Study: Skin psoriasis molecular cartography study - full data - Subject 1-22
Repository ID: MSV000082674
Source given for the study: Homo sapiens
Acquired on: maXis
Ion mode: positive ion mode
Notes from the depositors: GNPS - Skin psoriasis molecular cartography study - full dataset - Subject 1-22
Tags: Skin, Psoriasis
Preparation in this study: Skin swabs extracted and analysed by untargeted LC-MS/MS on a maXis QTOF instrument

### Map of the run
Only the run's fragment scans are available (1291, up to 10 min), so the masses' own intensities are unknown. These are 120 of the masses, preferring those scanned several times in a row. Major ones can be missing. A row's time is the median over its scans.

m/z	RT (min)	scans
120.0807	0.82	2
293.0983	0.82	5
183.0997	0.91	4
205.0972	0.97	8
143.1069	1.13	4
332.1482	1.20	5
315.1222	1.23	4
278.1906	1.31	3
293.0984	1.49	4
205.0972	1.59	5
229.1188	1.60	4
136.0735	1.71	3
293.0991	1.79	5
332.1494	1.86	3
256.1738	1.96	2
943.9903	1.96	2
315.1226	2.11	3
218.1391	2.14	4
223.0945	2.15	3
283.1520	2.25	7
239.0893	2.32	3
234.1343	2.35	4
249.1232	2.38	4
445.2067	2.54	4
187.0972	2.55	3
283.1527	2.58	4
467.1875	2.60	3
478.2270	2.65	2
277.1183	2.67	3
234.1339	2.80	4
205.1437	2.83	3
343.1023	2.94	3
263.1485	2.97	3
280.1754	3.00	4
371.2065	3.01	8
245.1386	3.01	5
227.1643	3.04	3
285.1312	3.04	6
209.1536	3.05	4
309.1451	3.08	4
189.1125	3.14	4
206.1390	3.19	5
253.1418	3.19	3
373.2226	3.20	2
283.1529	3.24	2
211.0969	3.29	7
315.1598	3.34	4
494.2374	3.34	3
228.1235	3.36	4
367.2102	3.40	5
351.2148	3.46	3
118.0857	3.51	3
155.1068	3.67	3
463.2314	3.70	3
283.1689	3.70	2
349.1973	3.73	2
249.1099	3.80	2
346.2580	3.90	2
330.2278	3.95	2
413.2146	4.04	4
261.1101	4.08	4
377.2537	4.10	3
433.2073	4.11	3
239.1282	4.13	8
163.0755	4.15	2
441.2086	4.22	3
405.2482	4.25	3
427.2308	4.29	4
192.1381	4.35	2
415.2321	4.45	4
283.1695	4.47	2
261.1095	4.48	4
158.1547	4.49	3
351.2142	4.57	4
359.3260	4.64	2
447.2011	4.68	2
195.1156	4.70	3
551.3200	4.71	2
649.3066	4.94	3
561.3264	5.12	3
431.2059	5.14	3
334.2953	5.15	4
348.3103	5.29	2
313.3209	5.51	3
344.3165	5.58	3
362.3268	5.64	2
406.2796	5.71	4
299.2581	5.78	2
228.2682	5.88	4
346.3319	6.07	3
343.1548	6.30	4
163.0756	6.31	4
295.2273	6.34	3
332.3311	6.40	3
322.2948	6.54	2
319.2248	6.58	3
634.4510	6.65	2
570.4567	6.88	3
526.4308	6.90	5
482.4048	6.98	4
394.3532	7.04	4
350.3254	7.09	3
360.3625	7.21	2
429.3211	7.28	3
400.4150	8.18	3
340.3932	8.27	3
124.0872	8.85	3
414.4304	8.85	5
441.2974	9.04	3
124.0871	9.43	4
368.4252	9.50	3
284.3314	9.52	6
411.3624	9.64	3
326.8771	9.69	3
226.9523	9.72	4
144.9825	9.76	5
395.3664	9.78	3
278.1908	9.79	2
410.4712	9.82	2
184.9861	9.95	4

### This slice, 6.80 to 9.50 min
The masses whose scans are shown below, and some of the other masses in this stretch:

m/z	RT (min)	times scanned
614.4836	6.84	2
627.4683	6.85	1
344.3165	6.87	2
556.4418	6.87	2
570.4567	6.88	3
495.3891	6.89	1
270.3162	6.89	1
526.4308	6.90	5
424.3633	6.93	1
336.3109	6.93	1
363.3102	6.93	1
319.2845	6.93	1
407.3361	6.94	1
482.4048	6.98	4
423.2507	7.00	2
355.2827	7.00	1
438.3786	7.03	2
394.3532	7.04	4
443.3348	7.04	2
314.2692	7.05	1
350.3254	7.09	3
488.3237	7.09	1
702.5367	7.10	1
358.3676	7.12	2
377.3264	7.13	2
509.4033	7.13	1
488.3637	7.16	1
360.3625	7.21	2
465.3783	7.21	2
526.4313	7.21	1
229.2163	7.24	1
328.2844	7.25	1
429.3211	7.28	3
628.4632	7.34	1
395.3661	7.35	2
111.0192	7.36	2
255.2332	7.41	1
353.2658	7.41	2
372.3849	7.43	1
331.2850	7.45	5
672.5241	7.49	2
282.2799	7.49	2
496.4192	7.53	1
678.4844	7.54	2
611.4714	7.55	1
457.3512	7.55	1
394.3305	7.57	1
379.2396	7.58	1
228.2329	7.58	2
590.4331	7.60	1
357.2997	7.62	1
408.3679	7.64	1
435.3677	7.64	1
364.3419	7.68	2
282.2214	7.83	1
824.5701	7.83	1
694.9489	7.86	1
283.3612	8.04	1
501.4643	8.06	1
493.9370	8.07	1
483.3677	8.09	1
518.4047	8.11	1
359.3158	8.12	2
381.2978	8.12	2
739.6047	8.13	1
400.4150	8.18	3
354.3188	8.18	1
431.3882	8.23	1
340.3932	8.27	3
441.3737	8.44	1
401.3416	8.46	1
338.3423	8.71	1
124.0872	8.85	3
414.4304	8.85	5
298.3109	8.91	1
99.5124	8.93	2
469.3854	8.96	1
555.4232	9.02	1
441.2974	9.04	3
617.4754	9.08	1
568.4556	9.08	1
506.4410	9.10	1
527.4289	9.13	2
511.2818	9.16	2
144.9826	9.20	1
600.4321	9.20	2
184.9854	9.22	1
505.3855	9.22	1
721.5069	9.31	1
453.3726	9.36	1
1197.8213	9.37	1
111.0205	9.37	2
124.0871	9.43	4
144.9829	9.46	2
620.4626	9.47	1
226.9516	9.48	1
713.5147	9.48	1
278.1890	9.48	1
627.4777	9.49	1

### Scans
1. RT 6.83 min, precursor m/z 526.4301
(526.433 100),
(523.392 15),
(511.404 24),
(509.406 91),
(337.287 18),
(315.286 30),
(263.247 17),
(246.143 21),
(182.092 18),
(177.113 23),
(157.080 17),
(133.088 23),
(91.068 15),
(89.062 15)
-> Ion formula probably C27H60NO8+. This scan alone may not settle the call. Much of the strong signal is not assigned to this ion.

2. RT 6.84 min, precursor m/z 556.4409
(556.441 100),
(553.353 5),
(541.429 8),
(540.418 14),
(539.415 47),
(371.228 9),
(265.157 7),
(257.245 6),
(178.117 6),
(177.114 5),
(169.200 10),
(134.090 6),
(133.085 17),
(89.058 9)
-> Likely formula C28H58O9 ([M+NH4]+, ion C28H62NO9+).
Peak assignments: 556.441 precursor | 539.415 C28H59O9+ | 371.228 C16H35O9+ | 177.114 C11H15NO+• | 133.085 C6H13O3+
Ranked candidates for C28H58O9 [M+NH4]+: Octaethylene glycol monododecyl ether, CCCCCCCCCCCCOCCOCCOCCOCCOCCOCCOCCOCCO, p=0.50 | not listed, p=0.50

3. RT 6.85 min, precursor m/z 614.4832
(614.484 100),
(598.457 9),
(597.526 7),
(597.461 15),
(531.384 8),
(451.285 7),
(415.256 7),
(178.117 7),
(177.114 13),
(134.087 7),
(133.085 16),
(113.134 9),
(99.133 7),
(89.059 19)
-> Ion formula probably C31H68NO10+.

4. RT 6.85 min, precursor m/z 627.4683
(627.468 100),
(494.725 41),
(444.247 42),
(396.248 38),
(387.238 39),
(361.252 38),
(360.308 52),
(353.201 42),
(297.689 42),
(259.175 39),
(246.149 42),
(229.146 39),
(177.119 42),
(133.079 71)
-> Ion formula probably C32H67O11+. This scan alone may not settle the call. Much of the strong signal is not assigned to this ion.

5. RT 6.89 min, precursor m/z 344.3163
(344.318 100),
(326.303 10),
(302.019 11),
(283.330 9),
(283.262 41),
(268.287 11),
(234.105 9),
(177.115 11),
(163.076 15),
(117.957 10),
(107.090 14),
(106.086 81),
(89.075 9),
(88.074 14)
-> Likely formula C20H41NO3 ([M+H]+, ion C20H42NO3+). Class: Fatty Acyls.
Peak assignments: 344.318 precursor | 326.303 C20H40NO2+ | 283.262 C18H35O2+ | 106.086 C4H12NO2+
Ranked candidates for C20H41NO3 [M+H]+: N,N-bis(2-hydroxyethyl)hexadecanamide, CCCCCCCCCCCCCCCC(=O)N(CCO)CCO, p=0.38 | not listed, p=0.62

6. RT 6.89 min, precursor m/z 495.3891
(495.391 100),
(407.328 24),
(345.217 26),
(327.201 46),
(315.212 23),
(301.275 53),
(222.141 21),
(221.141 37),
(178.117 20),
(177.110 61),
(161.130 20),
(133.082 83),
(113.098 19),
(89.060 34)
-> Likely formula C26H54O8 ([M+H]+, ion C26H55O8+). Much of the strong signal is not assigned to this ion.

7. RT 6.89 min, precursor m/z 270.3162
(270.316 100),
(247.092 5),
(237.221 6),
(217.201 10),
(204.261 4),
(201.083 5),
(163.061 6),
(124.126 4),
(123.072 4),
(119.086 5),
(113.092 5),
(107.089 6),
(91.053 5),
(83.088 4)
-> Ion formula probably C18H40N+. This scan alone may not settle the call.

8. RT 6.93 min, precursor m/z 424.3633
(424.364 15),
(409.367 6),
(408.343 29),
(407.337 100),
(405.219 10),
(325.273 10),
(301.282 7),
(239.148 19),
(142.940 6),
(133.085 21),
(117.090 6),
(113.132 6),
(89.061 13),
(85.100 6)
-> [M+NH4]+ of C22H46O6; probably Laureth-5, CCCCCCCCCCCCOCCOCCOCCOCCOCCO or a near isomer.
Peak assignments: 424.364 precursor | 407.337 C22H47O6+ | 325.273 C20H37O3+ | 239.148 C10H23O6+ | 117.090 C6H13O2+ | 113.132 C8H17+ | 85.100 C6H13+

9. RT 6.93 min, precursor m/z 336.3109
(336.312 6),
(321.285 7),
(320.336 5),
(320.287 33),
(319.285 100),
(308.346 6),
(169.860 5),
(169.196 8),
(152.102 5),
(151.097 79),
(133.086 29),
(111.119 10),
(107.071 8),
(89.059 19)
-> Ion formula C18H42NO4+; adduct and structure open. This ion alone may not settle the call.
Peak assignments: 336.312 precursor | 319.285 C18H39O4+ | 151.097 C6H15O4+ | 107.071 C4H11O3+

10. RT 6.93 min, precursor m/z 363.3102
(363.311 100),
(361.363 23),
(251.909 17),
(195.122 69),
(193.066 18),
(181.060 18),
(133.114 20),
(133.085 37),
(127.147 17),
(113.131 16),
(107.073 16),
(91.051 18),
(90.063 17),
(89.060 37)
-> [M+H]+ of C20H42O5; a weak lead is 3,6,9,12-Tetraoxatetracosan-1-ol, CCCCCCCCCCCCOCCOCCOCCOCCO or something close to it. Much of the strong signal is not assigned to this ion.

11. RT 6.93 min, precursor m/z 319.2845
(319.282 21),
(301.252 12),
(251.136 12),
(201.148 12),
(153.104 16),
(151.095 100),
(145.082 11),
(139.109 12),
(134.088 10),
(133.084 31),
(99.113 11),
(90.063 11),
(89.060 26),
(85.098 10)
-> Likely formula C18H38O4 ([M+H]+, ion C18H39O4+).

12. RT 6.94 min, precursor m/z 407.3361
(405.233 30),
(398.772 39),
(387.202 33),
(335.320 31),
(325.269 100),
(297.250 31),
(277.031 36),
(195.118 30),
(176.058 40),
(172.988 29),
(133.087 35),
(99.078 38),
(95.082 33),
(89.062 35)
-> Elutes with scan 8, and together they fit one molecule, C22H46O6, as [M+NH4]+ there and [M+H]+ here. The ion is then C22H47O6+.

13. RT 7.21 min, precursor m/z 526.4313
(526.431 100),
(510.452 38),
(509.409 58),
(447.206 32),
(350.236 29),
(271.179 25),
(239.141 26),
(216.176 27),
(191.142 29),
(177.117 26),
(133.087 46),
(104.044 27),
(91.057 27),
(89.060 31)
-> Ion formula probably C27H60NO8+. This ion alone may not settle the call. Much of the strong signal is not assigned to this ion.

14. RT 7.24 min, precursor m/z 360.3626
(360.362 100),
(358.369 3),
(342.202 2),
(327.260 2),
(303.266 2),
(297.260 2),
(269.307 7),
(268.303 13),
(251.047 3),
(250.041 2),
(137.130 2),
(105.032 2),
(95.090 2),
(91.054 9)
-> Ion formula probably C25H46N+.

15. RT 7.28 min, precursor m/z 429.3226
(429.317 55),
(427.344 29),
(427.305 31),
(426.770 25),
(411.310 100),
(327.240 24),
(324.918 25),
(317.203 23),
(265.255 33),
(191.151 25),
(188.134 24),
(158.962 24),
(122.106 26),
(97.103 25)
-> Ion formula probably C24H45O6+. This scan alone may not settle the call. Much of the strong signal is not assigned to this ion.

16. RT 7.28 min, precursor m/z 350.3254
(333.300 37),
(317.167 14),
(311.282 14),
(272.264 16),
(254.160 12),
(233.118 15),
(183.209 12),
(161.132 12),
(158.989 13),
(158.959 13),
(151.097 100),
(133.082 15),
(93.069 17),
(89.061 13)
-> Ion formula probably C19H44NO4+.
Peak assignments: 333.300 C19H41O4+ | 183.209 C13H27+ | 161.132 C12H17+ | 151.097 C6H15O4+ | 93.069 C7H9+
Ranked candidates for C19H40O4 [M+NH4]+: 2-[2-(2-tridecoxyethoxy)ethoxy]ethanol, CCCCCCCCCCCCCOCCOCCOCCO, p=0.38 | 2-[2-(2-tridecan-2-yloxyethoxy)ethoxy]ethanol, CCCCCCCCCCCC(C)OCCOCCOCCO, p=0.04 | not listed, p=0.58

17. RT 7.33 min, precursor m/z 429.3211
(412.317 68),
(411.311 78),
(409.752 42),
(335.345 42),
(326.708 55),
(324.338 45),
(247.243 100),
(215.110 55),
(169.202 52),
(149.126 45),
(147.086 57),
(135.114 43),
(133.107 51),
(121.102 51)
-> Ion formula probably C24H45O6+. Much of the strong signal is not assigned to this ion.

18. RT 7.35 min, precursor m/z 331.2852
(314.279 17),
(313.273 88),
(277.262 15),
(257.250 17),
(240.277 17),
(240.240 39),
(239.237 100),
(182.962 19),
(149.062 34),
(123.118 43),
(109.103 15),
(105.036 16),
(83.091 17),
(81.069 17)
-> Tentatively the lipid MG 16:0 (C19H38O4, [M+H]+). Much of the strong signal is not assigned to this ion.

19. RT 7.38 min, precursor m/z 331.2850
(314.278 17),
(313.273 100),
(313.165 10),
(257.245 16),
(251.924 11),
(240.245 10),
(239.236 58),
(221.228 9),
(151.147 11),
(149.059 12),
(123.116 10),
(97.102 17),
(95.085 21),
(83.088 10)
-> Tentative: MG 16:0 (C19H38O4, [M+H]+). Ambiguous: Ceratodictyol fits too. Compound class: monoacylglycerol.
Peak assignments: 313.273 C19H37O3+ | 239.236 C16H31O+ | 221.228 C16H29+ | 151.147 C11H19+ | 123.116 C9H15+ | 97.102 C7H13+ | 95.085 C7H11+

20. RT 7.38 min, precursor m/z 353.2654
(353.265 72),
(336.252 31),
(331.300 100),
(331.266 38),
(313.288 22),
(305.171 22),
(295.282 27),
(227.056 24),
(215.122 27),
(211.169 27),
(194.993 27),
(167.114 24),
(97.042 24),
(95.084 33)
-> Elutes with scan 18, and the two masses fit one molecule, C19H38O4, as [M+H]+ there and [M+Na]+ here. So this ion is probably C19H38NaO4+.

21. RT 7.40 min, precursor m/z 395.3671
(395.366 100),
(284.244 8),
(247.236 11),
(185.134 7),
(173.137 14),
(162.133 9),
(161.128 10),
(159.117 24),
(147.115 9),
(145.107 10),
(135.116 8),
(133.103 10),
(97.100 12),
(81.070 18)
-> Ion formula probably C29H47+.

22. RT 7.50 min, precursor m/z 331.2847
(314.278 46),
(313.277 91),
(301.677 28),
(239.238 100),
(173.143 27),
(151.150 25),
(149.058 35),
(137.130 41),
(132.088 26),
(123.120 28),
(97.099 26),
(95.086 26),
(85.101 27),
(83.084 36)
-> Ion formula C19H39O4+; adduct and structure open. Much of the strong signal is not assigned to this ion.

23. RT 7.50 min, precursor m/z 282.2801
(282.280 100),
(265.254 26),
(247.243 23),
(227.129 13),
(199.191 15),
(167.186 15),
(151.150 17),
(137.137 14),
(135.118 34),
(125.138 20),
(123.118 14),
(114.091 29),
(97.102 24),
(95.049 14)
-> Tentatively the lipid FA 18:1 amide (C18H35NO, [M+H]+).
Peak assignments: 282.280 precursor | 265.254 C18H33O+ | 247.243 C18H31+ | 135.118 C10H15+ | 114.091 C6H12NO+ | 97.102 C7H13+ | 95.049 C6H7O+

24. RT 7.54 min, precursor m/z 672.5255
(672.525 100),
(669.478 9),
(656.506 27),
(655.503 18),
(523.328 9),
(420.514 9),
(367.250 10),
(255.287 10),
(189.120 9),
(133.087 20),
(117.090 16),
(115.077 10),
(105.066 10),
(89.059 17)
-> Ion formula probably C34H74NO11+. This scan alone may not settle the call.

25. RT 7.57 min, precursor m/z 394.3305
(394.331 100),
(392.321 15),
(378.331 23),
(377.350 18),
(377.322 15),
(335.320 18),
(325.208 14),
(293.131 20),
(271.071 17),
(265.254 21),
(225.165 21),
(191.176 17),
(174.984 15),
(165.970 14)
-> Ion formula probably C22H45NNaO3+. This ion alone may not settle the call.

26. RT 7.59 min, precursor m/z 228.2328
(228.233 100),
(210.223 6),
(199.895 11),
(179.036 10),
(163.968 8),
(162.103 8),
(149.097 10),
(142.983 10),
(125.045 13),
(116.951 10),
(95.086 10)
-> Ion formula probably C14H30NO+. This scan alone may not settle the call.

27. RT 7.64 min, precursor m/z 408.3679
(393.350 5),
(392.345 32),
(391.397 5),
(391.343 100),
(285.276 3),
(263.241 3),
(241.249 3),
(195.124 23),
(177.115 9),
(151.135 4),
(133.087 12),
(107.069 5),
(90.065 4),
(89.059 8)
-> Likely formula C22H46O5 ([M+NH4]+, ion C22H50NO5+).
Peak assignments: 391.343 C22H47O5+ | 195.124 C8H19O5+ | 107.069 C4H11O3+
Ranked candidates for C22H46O5 [M+NH4]+: 2-[2-[2-(2-tetradecoxyethoxy)ethoxy]ethoxy]ethanol, CCCCCCCCCCCCCCOCCOCCOCCOCCO, p=0.45 | CCCCCCCCCCC(C)CCOCCOCCOCCOCCO (in silico), p=0.03 | not listed, p=0.52

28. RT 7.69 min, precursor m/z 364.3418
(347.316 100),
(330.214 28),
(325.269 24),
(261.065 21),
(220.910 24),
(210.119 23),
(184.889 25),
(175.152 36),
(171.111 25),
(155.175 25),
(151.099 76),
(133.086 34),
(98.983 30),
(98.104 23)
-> Ion formula probably C20H46NO4+. This scan alone may not settle the call. Much of the strong signal is not assigned to this ion.

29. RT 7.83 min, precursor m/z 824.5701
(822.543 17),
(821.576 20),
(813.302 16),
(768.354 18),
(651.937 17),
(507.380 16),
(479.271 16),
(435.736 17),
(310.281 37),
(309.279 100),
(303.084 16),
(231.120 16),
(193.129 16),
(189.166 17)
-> No confident formula. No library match.

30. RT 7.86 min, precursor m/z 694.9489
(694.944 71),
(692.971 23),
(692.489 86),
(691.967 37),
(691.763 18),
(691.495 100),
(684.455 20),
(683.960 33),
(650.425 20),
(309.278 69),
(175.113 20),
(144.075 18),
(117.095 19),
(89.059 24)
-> Small ions: 89.059 C4H9O2+. No confident formula. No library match.

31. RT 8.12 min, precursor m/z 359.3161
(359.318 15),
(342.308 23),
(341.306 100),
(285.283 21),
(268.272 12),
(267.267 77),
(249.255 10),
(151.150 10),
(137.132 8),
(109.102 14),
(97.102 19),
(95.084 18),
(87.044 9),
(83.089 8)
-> Ion formula C21H43O4+; adduct and structure open. This scan alone may not settle the call.
Peak assignments: 359.318 precursor | 341.306 C21H41O3+ | 267.267 C18H35O+ | 137.132 C10H17+ | 109.102 C8H13+ | 97.102 C7H13+ | 87.044 C4H7O2+

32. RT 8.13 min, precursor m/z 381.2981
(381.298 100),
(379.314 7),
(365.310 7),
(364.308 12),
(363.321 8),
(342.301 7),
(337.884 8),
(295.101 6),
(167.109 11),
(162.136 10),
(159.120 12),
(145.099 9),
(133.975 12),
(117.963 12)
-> Ion formula C21H42NaO4+; adduct and structure open. This ion alone may not settle the call.

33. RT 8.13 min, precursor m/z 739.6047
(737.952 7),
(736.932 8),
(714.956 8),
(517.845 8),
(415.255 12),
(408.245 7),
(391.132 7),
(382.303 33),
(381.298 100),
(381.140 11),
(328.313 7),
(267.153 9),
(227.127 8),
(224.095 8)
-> Probably MG 18:0, C21H42O4, as [2M+Na]+. This ion alone may not settle the call.

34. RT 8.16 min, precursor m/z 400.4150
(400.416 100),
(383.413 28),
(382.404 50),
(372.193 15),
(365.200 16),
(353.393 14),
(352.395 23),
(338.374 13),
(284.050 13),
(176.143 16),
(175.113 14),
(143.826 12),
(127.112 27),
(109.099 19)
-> Ion formula probably C25H54NO2+.

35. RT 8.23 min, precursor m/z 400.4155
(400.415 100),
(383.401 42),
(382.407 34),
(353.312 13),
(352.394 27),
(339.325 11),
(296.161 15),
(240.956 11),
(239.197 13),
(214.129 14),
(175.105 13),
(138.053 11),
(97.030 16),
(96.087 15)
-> Ion formula probably C25H54NO2+. Much of the strong signal is not assigned to this ion.

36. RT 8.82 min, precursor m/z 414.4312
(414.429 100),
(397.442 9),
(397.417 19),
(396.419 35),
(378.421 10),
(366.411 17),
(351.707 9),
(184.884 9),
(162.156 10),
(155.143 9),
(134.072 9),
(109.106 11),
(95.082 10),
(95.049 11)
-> Ion formula probably C26H56NO2+.

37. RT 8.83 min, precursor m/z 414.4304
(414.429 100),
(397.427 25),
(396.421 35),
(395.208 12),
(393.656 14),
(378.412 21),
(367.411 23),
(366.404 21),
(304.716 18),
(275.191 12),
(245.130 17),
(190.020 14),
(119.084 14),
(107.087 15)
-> Ion formula probably C26H56NO2+.

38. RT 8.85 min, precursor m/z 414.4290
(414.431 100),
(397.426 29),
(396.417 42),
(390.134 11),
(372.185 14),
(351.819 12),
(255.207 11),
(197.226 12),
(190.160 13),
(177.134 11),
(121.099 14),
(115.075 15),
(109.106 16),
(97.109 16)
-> Ion formula probably C26H56NO2+.

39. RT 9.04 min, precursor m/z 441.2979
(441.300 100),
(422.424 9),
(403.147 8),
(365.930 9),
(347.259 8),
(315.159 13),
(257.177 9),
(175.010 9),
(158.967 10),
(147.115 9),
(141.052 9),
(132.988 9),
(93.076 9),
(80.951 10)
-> Ion formula probably C26H42NaO4+. This ion alone may not settle the call.

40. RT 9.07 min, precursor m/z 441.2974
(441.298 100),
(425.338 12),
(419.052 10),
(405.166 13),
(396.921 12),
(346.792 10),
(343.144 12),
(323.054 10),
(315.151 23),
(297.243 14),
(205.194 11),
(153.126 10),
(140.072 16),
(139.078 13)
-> Ion formula probably C26H42NaO4+. This ion alone may not settle the call.

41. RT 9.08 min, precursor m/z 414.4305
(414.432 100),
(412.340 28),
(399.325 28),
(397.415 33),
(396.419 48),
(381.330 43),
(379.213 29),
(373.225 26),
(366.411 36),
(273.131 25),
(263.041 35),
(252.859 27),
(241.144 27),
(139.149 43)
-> Ion formula probably C26H56NO2+. Much of the strong signal is not assigned to this ion.

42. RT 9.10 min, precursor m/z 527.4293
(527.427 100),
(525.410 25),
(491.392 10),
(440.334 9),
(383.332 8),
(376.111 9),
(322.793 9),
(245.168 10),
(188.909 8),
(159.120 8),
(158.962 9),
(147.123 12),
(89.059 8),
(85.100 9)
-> Small ions: 89.059 C4H9O2+, 85.100 C6H13+. No confident formula. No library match.

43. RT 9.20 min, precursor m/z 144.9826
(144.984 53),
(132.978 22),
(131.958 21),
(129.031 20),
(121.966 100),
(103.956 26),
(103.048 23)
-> Likely iron adduct ion: FeC3H7NO2+.

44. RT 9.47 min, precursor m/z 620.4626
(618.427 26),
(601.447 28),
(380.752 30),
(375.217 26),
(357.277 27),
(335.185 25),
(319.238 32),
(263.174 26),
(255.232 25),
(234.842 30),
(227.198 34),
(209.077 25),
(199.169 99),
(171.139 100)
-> Small ions: 171.139 C10H19O2+. No confident formula. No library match.

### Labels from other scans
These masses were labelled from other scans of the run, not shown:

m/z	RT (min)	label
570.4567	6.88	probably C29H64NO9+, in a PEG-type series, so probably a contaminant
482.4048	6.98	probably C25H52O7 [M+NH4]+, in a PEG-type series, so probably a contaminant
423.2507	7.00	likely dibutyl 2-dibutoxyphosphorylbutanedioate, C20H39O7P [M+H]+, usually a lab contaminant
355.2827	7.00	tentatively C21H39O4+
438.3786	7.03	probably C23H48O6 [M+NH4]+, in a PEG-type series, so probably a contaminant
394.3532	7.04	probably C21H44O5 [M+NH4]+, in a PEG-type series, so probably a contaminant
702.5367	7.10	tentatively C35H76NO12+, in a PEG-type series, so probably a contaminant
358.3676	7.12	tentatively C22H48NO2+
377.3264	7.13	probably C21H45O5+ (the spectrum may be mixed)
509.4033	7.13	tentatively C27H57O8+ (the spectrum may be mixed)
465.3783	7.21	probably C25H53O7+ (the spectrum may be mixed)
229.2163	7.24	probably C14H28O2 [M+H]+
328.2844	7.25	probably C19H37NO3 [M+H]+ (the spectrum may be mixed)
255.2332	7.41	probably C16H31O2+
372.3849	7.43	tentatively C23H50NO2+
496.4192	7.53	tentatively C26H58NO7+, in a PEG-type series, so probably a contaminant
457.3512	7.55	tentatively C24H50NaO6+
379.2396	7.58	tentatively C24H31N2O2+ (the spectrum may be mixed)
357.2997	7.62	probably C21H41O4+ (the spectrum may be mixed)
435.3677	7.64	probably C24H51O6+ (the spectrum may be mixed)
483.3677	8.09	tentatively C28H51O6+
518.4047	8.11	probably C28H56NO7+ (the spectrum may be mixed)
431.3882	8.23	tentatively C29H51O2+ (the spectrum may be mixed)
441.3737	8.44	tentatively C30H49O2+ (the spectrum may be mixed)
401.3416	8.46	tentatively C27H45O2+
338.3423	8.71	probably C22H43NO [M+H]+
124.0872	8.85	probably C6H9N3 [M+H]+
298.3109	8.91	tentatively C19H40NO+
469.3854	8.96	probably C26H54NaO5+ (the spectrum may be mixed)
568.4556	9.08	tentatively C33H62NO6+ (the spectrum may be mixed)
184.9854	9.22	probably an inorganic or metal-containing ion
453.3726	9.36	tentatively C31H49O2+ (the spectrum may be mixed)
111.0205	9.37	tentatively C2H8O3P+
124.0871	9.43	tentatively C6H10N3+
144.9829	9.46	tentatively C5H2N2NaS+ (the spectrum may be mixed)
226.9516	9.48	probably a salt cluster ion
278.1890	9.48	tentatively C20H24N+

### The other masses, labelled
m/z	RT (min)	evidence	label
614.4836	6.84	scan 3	tentatively C31H68NO10+, in a PEG-type series, so probably a contaminant
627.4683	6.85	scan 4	tentatively C32H67O11+ (the spectrum may be mixed)
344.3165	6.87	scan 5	probably C20H41NO3 [M+H]+
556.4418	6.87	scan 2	probably C28H58O9 [M+NH4]+
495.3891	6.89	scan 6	probably C26H54O8 [M+H]+ (the spectrum may be mixed)
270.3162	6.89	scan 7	tentatively C18H40N+
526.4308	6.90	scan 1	tentatively C27H60NO8+ (the spectrum may be mixed), in a PEG-type series, so probably a contaminant
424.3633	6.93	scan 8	likely Laureth-5 or an isomer, C22H46O6 [M+NH4]+, usually a lab contaminant
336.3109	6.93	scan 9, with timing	probably [M+NH4]+ of the molecule that gives 319.2845 (C18H38O4)
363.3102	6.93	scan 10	tentatively 3,6,9,12-Tetraoxatetracosan-1-ol or an isomer, C20H42O5 [M+H]+ (the spectrum may be mixed), usually a lab contaminant
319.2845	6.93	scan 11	probably C18H38O4 [M+H]+
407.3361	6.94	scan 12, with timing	probably [M+H]+ of the molecule that gives 424.3633 (likely Laureth-5 or an isomer), usually a lab contaminant
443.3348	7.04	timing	probably [M+Na]+ of the molecule that gives 438.3786 (C23H48O6), in a PEG-type series, so probably a contaminant
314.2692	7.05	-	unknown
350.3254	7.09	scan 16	tentatively C19H44NO4+, in a PEG-type series, so probably a contaminant
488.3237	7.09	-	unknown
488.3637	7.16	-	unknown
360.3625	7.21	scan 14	tentatively C25H46N+
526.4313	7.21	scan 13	tentatively C27H60NO8+ (the spectrum may be mixed), in a PEG-type series, so probably a contaminant
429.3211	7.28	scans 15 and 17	tentatively C24H45O6+ (the spectrum may be mixed)
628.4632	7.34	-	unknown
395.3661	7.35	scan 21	tentatively C29H47+
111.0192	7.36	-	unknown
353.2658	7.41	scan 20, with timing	probably [M+Na]+ of the molecule that gives 331.2850 (tentatively MG 16:0)
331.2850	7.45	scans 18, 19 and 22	tentatively MG 16:0, C19H38O4 [M+H]+ (the spectrum may be mixed)
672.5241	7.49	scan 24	tentatively C34H74NO11+, in a PEG-type series, so probably a contaminant
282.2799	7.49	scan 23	tentatively FA 18:1 amide, C18H35NO [M+H]+, usually a lab contaminant
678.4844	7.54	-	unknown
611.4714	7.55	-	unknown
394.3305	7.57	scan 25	tentatively C22H45NNaO3+
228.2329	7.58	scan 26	tentatively C14H30NO+
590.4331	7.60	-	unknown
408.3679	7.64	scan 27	probably C22H46O5 [M+NH4]+
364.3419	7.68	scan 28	tentatively C20H46NO4+ (the spectrum may be mixed)
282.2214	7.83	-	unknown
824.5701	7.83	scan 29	unknown
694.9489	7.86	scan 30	unknown
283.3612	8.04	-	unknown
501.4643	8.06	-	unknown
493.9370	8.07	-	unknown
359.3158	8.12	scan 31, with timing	probably [M+H]+ of the molecule that gives 739.6047 (likely MG 18:0)
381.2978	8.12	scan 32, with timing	probably [M+Na]+ of the molecule that gives 739.6047 (likely MG 18:0)
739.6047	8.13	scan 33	likely MG 18:0, C21H42O4 [2M+Na]+
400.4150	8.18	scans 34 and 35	tentatively C25H54NO2+
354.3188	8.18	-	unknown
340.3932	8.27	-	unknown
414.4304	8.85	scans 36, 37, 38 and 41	tentatively C26H56NO2+
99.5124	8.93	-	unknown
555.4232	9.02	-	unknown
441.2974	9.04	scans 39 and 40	tentatively C26H42NaO4+
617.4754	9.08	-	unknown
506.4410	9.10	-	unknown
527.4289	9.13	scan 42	unknown
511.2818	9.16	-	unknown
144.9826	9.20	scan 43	probably an iron adduct ion
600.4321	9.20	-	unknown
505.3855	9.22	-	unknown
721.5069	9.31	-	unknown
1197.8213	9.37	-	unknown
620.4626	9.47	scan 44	unknown
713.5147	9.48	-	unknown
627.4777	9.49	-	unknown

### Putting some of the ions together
- At 6.93 min, 2 masses probably come from one molecule, likely Laureth-5 or an isomer (C22H46O6), usually a lab contaminant: 424.3633 [M+NH4]+ and 407.3361 [M+H]+.
- At 6.93 min, 2 masses probably come from one molecule, C18H38O4: 319.2845 [M+H]+ and 336.3109 [M+NH4]+.
- At 7.03 min, 2 masses probably come from one molecule, C23H48O6, in a PEG-type series, so probably a contaminant: 438.3786 [M+NH4]+ and 443.3348 [M+Na]+.
- At 7.45 min, 2 masses probably come from one molecule, tentatively MG 16:0 (C19H38O4): 331.2850 [M+H]+ and 353.2658 [M+Na]+.
- At 8.13 min, 3 masses probably come from one molecule, likely MG 18:0 (C21H42O4): 739.6047 [2M+Na]+, 359.3158 [M+H]+ and 381.2978 [M+Na]+.